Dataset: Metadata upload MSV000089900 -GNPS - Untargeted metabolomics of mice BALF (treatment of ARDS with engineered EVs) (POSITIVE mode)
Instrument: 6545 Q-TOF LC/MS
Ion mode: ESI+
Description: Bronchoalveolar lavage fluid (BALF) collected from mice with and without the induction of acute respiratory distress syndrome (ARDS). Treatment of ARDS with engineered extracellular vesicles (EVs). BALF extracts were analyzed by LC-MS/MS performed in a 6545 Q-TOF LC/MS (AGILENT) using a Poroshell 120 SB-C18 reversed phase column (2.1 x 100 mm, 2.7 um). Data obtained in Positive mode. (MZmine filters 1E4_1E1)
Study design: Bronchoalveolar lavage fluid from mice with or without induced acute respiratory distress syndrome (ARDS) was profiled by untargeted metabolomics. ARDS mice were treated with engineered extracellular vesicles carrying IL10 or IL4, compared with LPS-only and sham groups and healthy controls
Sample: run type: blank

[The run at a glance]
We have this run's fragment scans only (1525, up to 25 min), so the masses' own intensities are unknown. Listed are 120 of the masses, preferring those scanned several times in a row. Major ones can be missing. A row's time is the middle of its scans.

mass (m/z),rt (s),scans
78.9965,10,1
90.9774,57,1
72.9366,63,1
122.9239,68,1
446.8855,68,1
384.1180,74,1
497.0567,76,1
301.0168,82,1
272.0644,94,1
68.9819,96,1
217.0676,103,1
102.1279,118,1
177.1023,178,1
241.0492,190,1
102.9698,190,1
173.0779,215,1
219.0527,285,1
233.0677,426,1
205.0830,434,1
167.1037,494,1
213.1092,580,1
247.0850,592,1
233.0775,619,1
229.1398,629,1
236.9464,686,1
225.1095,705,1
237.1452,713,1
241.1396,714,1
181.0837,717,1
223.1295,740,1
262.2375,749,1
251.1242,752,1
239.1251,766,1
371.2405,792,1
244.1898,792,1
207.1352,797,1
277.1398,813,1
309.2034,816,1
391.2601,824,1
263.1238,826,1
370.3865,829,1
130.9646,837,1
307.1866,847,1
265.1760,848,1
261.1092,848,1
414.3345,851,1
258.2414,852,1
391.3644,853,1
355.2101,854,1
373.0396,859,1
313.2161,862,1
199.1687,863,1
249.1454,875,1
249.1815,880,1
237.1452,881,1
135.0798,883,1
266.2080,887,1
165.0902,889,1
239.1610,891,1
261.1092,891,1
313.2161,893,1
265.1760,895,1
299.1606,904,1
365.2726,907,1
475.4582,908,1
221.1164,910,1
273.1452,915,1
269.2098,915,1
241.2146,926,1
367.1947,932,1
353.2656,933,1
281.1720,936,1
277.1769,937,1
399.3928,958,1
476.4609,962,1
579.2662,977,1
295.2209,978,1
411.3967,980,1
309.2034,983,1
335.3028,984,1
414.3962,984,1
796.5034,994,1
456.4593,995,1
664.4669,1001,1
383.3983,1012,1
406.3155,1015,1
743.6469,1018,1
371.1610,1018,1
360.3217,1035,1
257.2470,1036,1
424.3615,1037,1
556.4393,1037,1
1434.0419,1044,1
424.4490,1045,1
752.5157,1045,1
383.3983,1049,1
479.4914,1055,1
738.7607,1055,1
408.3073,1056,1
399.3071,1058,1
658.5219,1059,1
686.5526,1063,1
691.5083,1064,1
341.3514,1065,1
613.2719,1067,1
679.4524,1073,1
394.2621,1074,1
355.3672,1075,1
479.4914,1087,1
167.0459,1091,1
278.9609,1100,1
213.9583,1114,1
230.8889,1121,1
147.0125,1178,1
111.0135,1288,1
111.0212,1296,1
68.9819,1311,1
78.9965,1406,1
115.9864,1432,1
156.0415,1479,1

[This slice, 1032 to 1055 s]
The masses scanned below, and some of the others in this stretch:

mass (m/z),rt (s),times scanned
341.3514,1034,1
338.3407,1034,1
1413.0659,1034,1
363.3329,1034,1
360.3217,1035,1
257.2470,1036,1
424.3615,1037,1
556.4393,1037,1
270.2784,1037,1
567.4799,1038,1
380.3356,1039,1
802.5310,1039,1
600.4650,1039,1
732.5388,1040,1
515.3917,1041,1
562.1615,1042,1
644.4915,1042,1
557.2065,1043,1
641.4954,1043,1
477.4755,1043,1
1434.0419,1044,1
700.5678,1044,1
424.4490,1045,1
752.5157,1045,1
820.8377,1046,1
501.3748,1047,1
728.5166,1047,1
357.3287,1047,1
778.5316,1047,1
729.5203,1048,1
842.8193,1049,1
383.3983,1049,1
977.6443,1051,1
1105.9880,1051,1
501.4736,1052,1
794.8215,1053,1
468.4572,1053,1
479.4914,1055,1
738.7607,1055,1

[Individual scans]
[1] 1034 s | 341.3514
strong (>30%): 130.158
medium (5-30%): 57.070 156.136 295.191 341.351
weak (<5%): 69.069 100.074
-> Ion C21H45N2O+, likely [M+H]+ of C21H44N2O; structure open. Confidence 0.98.
Ranked candidates for C21H44N2O [M+H]+:
1,1-dibutyl-3-dodecylurea, CCCCCCCCCCCCNC(=O)N(CCCC)CCCC: 48%
something else: 52%
Peak assignments:
m/z 341.351 C21H45N2O+ precursor
m/z 130.158 C8H20N+
m/z 57.070 C4H9+

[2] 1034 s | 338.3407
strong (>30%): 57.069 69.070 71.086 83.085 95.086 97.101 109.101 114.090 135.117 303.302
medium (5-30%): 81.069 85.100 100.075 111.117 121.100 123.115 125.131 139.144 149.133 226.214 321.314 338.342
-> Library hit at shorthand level: FA 22:1 amide | C22H43NO | [M+H]+.
Peak assignments:
m/z 338.342 C22H44NO+ precursor
m/z 321.314 C22H41O+ (loss of NH3)
m/z 303.302 C22H39+ (loss of H2O + NH3)
m/z 226.214 C14H28NO+ (loss of C8H16)
m/z 149.133 C11H17+
m/z 135.117 C10H15+
m/z 125.131 C9H17+
m/z 123.115 C9H15+
m/z 121.100 C9H13+
m/z 114.090 C6H12NO+
m/z 111.117 C8H15+
m/z 109.101 C8H13+
m/z 100.075 C5H10NO+
m/z 97.101 C7H13+
m/z 95.086 C7H11+
m/z 85.100 C6H13+
m/z 83.085 C6H11+
m/z 81.069 C6H9+
m/z 71.086 C5H11+
m/z 69.070 C5H9+
m/z 57.069 C4H9+

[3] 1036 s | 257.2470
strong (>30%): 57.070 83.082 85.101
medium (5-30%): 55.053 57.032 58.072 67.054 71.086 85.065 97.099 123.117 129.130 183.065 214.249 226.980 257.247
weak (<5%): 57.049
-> Ion C16H33O2+, likely [M+H]+ of C16H32O2; structure open. Confidence 0.90. Class: Fatty Acyls.
Peak assignments:
m/z 257.247 C16H33O2+ precursor
m/z 123.117 C9H15+
m/z 97.099 C7H13+ (loss of C9H20O2)
m/z 85.101 C6H13+ (loss of C10H20O2)
m/z 85.065 C5H9O+ (loss of C11H24O)
m/z 71.086 C5H11+ (loss of C11H22O2)
m/z 67.054 C5H7+
m/z 57.070 C4H9+
m/z 57.032 C3H5O+
m/z 55.053 C4H7+

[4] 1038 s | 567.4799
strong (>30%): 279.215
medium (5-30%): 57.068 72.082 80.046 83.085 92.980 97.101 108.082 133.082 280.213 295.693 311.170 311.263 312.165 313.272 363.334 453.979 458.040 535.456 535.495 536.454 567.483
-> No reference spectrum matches. No confident formula. Neutral losses: CH4O to 535.456.

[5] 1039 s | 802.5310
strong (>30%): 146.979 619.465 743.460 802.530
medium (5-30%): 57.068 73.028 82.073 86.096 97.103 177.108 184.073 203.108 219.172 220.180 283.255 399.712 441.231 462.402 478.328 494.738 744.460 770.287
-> Ion C44H78NNaO8P+, likely [M+Na]+ of C44H78NO8P; structure open. Confidence 0.89.
Peak assignments:
m/z 802.530 C44H78NNaO8P+ precursor
m/z 744.460 C40H68NNaO8P+ (loss of C4H10)
m/z 743.460 C41H69NaO8P+ (loss of C3H9N)
m/z 203.108 C13H15O2+
m/z 97.103 C7H13+
m/z 86.096 C5H12N+
m/z 73.028 C3H5O2+
m/z 57.068 C4H9+

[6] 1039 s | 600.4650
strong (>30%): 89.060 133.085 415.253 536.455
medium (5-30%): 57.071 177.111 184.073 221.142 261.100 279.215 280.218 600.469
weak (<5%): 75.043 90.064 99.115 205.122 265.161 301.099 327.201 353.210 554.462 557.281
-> Ion formula C30H66NO10+; adduct and structure open. Confidence 1.00. Class: Organooxygen compounds.
Peak assignments:
m/z 600.469 C30H66NO10+ precursor
m/z 536.455 C29H62NO7+ (loss of CH2O2 + H2O)
m/z 415.253 C18H39O10+ (loss of C12H27N)
m/z 327.201 C14H31O8+
m/z 279.215 C14H31O5+
m/z 177.111 C8H17O4+
m/z 133.085 C6H13O3+
m/z 89.060 C4H9O2+
m/z 57.071 C4H9+

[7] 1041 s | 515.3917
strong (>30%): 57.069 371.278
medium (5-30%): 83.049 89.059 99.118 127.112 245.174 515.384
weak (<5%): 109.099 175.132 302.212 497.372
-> [M+H]+ of C29H54O7; a weak lead is CCCCC(CC)C(=O)OCC(CO)(COC(=O)C(CC)CCCC)COC(=O)C(CC)CCCC or something close to it. Confidence 0.51.
Ranked candidates for C29H54O7 [M+H]+:
CCCCC(CC)C(=O)OCC(CO)(COC(=O)C(CC)CCCC)COC(=O)C(CC)CCCC: 31%
CCCC(CCC)C(=O)OCC(CO)(COC(=O)C(CCC)CCC)COC(=O)C(CCC)CCC (in silico): 8%
something else: 61%
Peak assignments:
m/z 371.278 C21H39O5+ (loss of C8H16O2)
m/z 245.174 C13H25O4+
m/z 127.112 C8H15O+
m/z 99.118 C7H15+
m/z 83.049 C5H7O+
m/z 57.069 C4H9+

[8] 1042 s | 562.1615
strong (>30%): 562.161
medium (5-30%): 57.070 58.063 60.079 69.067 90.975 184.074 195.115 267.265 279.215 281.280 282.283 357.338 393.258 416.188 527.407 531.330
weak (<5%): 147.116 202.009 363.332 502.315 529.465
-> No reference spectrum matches. No confident formula.

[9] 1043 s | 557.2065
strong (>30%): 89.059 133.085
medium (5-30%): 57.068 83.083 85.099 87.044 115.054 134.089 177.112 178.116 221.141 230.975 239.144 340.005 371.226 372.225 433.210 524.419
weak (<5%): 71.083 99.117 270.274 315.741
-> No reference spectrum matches. No confident formula.

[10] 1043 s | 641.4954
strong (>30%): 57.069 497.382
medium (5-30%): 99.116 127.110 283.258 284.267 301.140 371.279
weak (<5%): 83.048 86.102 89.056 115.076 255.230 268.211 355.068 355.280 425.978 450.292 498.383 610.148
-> [M+H]+ of C37H68O8; a weak lead is CCCCC(CC)C(=O)OCC(COC(=O)C(CC)CCCC)(COC(=O)C(CC)CCCC)COC(=O)C(CC)CCCC or something close to it. Confidence 0.50.
Ranked candidates for C37H68O8 [M+H]+:
CCCCC(CC)C(=O)OCC(COC(=O)C(CC)CCCC)(COC(=O)C(CC)CCCC)COC(=O)C(CC)CCCC: 24%
CCCC(CCC)C(=O)OCC(COC(=O)C(CCC)CCC)(COC(=O)C(CCC)CCC)COC(=O)C(CCC)CCC: 9%
[3-octanoyloxy-2,2-bis(octanoyloxymethyl)propyl] octanoate, CCCCCCCC(=O)OCC(COC(=O)CCCCCCC)(COC(=O)CCCCCCC)COC(=O)CCCCCCC: 8%
CCCCC(C)(C)C(=O)OCC(COC(=O)C(C)(C)CCCC)(COC(=O)C(C)(C)CCCC)COC(=O)C(C)(C)CCCC: 4%
CC(C)C(C(=O)OCC(COC(=O)C(C(C)C)C(C)C)(COC(=O)C(C(C)C)C(C)C)COC(=O)C(C(C)C)C(C)C)C(C)C: 4%
something else: 51%
Peak assignments:
m/z 497.382 C29H53O6+ (loss of C8H16O2)
m/z 371.279 C21H39O5+
m/z 301.140 C18H21O4+
m/z 127.110 C8H15O+
m/z 99.116 C7H15+
m/z 57.069 C4H9+

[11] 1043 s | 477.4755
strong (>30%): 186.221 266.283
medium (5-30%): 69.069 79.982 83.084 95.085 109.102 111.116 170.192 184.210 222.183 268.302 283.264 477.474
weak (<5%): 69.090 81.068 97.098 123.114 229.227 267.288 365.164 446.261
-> Ion C31H61N2O+, likely [M+H]+ of C31H60N2O; structure open. Confidence 0.85.
Ranked candidates for C31H60N2O [M+H]+:
CCCCCC=CCC=CCCCCCCCCNC(=O)NCCCCCCCCCCCC (in silico): 19%
something else: 81%
Peak assignments:
m/z 477.474 C31H61N2O+ precursor
m/z 268.302 C18H38N+
m/z 266.283 C18H36N+
m/z 229.227 C13H29N2O+
m/z 222.183 C14H24NO+
m/z 186.221 C12H28N+
m/z 170.192 C11H24N+
m/z 111.116 C8H15+
m/z 109.102 C8H13+
m/z 95.085 C7H11+
m/z 83.084 C6H11+
m/z 69.069 C5H9+

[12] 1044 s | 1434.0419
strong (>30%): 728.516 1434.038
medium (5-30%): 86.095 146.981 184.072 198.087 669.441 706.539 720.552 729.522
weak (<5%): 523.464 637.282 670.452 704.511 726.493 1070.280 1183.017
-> Tentative composition C76H152N2NaO16P2+. This ion alone may not settle the call. Some main peaks are unassigned, so the spectrum may be mixed.

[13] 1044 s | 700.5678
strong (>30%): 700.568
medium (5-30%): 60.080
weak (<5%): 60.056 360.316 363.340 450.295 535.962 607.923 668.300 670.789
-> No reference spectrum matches. Candidate ion formulas, none certain: C40H79NO6P+, score 0.21.

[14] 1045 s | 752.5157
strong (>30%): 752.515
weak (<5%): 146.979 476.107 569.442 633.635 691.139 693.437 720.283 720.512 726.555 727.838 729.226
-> Tentative composition C40H76NNaO8P+. This scan alone may not settle the call.

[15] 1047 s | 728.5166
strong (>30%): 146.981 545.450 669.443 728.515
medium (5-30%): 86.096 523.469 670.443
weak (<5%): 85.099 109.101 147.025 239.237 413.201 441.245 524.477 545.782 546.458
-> Ion C38H76NNaO8P+, likely [M+Na]+ of C38H76NO8P; structure open. Confidence 0.88. Class: Glycerophospholipids.
Peak assignments:
m/z 728.515 C38H76NNaO8P+ precursor
m/z 670.443 C34H66NNaO8P+ (loss of C4H10)
m/z 669.443 C35H67NaO8P+ (loss of C3H9N)
m/z 146.981 C2H5NaO4P+
m/z 86.096 C5H12N+

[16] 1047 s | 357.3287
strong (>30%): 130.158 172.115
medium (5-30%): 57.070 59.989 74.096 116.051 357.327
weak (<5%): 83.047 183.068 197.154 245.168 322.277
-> Ion C21H45N2S+, likely [M+H]+ of C21H44N2S; structure open. Confidence 0.95.
Ranked candidates for C21H44N2S [M+H]+:
CCCCCCCCCCCCNC(=S)N(CCCC)CCCC (in silico): 22%
something else: 78%
Peak assignments:
m/z 357.327 C21H45N2S+ precursor
m/z 172.115 C9H18NS+ (loss of C12H27N)
m/z 130.158 C8H20N+
m/z 74.096 C4H12N+
m/z 59.989 CH2NS+
m/z 57.070 C4H9+

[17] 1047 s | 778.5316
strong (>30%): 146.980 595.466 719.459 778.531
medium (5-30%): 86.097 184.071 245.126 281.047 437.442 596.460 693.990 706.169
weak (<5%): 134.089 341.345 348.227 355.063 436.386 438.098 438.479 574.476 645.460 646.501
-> Likely the lipid PC 34:3 (C42H78NO8P, [M+Na]+). Confidence 0.80.
Peak assignments:
m/z 778.531 C42H78NNaO8P+ precursor
m/z 719.459 C39H69NaO8P+ (loss of C3H9N)
m/z 341.345 C22H45O2+
m/z 146.980 C2H5NaO4P+
m/z 86.097 C5H12N+

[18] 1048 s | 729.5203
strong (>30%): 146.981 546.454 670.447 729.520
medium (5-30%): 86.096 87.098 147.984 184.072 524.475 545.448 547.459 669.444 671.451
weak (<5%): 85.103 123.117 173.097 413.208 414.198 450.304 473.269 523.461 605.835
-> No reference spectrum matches. No confident formula. Neutral losses: C3H9N to 670.447.

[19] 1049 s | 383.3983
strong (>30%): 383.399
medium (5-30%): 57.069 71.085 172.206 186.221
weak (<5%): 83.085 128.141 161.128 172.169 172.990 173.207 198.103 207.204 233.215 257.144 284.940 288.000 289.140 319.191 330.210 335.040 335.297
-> Tentative composition C24H51N2O+. This scan alone may not settle the call. Confidence 0.89.
Peak assignments:
m/z 383.399 C24H51N2O+ precursor
m/z 186.221 C12H28N+ (loss of C12H23NO)
m/z 172.206 C11H26N+
m/z 172.169 C10H22NO+
m/z 83.085 C6H11+
m/z 71.085 C5H11+
m/z 57.069 C4H9+

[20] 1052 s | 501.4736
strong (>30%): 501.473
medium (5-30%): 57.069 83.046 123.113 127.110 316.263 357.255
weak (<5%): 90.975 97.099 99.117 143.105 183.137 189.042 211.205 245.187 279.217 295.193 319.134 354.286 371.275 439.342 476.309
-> Tentative composition C31H62N2NaO+. This ion alone may not settle the call.

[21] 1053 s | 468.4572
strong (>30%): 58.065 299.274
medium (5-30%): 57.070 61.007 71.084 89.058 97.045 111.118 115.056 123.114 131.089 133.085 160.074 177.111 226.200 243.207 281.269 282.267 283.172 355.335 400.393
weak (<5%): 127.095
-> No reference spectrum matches. No confident formula. Neutral losses: C5H8 to 400.393.

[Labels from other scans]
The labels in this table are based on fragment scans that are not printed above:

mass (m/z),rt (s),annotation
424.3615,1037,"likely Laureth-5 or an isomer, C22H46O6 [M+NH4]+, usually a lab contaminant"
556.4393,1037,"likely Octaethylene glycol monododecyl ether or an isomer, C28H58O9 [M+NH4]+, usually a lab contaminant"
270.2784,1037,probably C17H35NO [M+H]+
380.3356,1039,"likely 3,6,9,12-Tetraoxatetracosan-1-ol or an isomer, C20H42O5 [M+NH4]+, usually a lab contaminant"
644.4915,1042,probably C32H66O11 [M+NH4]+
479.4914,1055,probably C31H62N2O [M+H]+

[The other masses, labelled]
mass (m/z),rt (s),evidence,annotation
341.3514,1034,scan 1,probably C21H44N2O [M+H]+
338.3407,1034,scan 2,"putatively FA 22:1 amide, C22H43NO [M+H]+, usually a lab contaminant"
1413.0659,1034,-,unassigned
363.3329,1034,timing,probably [M+Na]+ of the molecule that gives 341.3514 (C21H44N2O)
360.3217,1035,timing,"probably [M+Na]+ of the molecule that gives 338.3407 (putatively FA 22:1 amide), usually a lab contaminant"
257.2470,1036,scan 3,probably C16H32O2 [M+H]+
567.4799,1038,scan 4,unassigned
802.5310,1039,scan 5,probably C44H78NO8P [M+Na]+
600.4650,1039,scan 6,C30H66NO10+
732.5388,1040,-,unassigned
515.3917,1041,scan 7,"tentatively CCCCC(CC)C(=O)OCC(CO)(COC(=O)C(CC)CCCC)COC(=O)C(CC)CCCC or an isomer, C29H54O7 [M+H]+, usually a lab contaminant"
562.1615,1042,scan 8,unassigned
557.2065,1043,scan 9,unassigned
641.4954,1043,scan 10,"tentatively CCCCC(CC)C(=O)OCC(COC(=O)C(CC)CCCC)(COC(=O)C(CC)CCCC)COC(=O)C(CC)CCCC or an isomer, C37H68O8 [M+H]+, usually a lab contaminant"
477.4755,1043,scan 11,probably C31H60N2O [M+H]+
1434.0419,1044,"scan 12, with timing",probably [2M+Na]+ of the molecule that gives 728.5166 (C38H76NO8P)
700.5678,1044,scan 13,unassigned
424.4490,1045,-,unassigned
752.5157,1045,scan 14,tentatively C40H76NNaO8P+
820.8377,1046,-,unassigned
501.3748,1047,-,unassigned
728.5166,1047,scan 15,probably C38H76NO8P [M+Na]+
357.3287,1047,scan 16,probably C21H44N2S [M+H]+
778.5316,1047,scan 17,"likely PC 34:3, C42H78NO8P [M+Na]+"
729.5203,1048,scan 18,unassigned
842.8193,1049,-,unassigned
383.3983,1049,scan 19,tentatively C24H51N2O+
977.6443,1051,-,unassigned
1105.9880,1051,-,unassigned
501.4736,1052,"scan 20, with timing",probably [M+Na]+ of the molecule that gives 479.4914 (C31H62N2O)
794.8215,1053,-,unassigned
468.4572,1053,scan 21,unassigned
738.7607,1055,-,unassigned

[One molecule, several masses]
- At 1034 s, 2 masses probably come from one molecule, C21H44N2O: 341.3514 [M+H]+ and 363.3329 [M+Na]+.
- At 1034 s, 2 masses probably come from one molecule, putatively FA 22:1 amide (C22H43NO), usually a lab contaminant: 338.3407 [M+H]+ and 360.3217 [M+Na]+.
- At 1047 s, 2 masses probably come from one molecule, C38H76NO8P: 728.5166 [M+Na]+ and 1434.0419 [2M+Na]+.
- At 1055 s, 2 masses probably come from one molecule, C31H62N2O: 479.4914 [M+H]+ and 501.4736 [M+Na]+.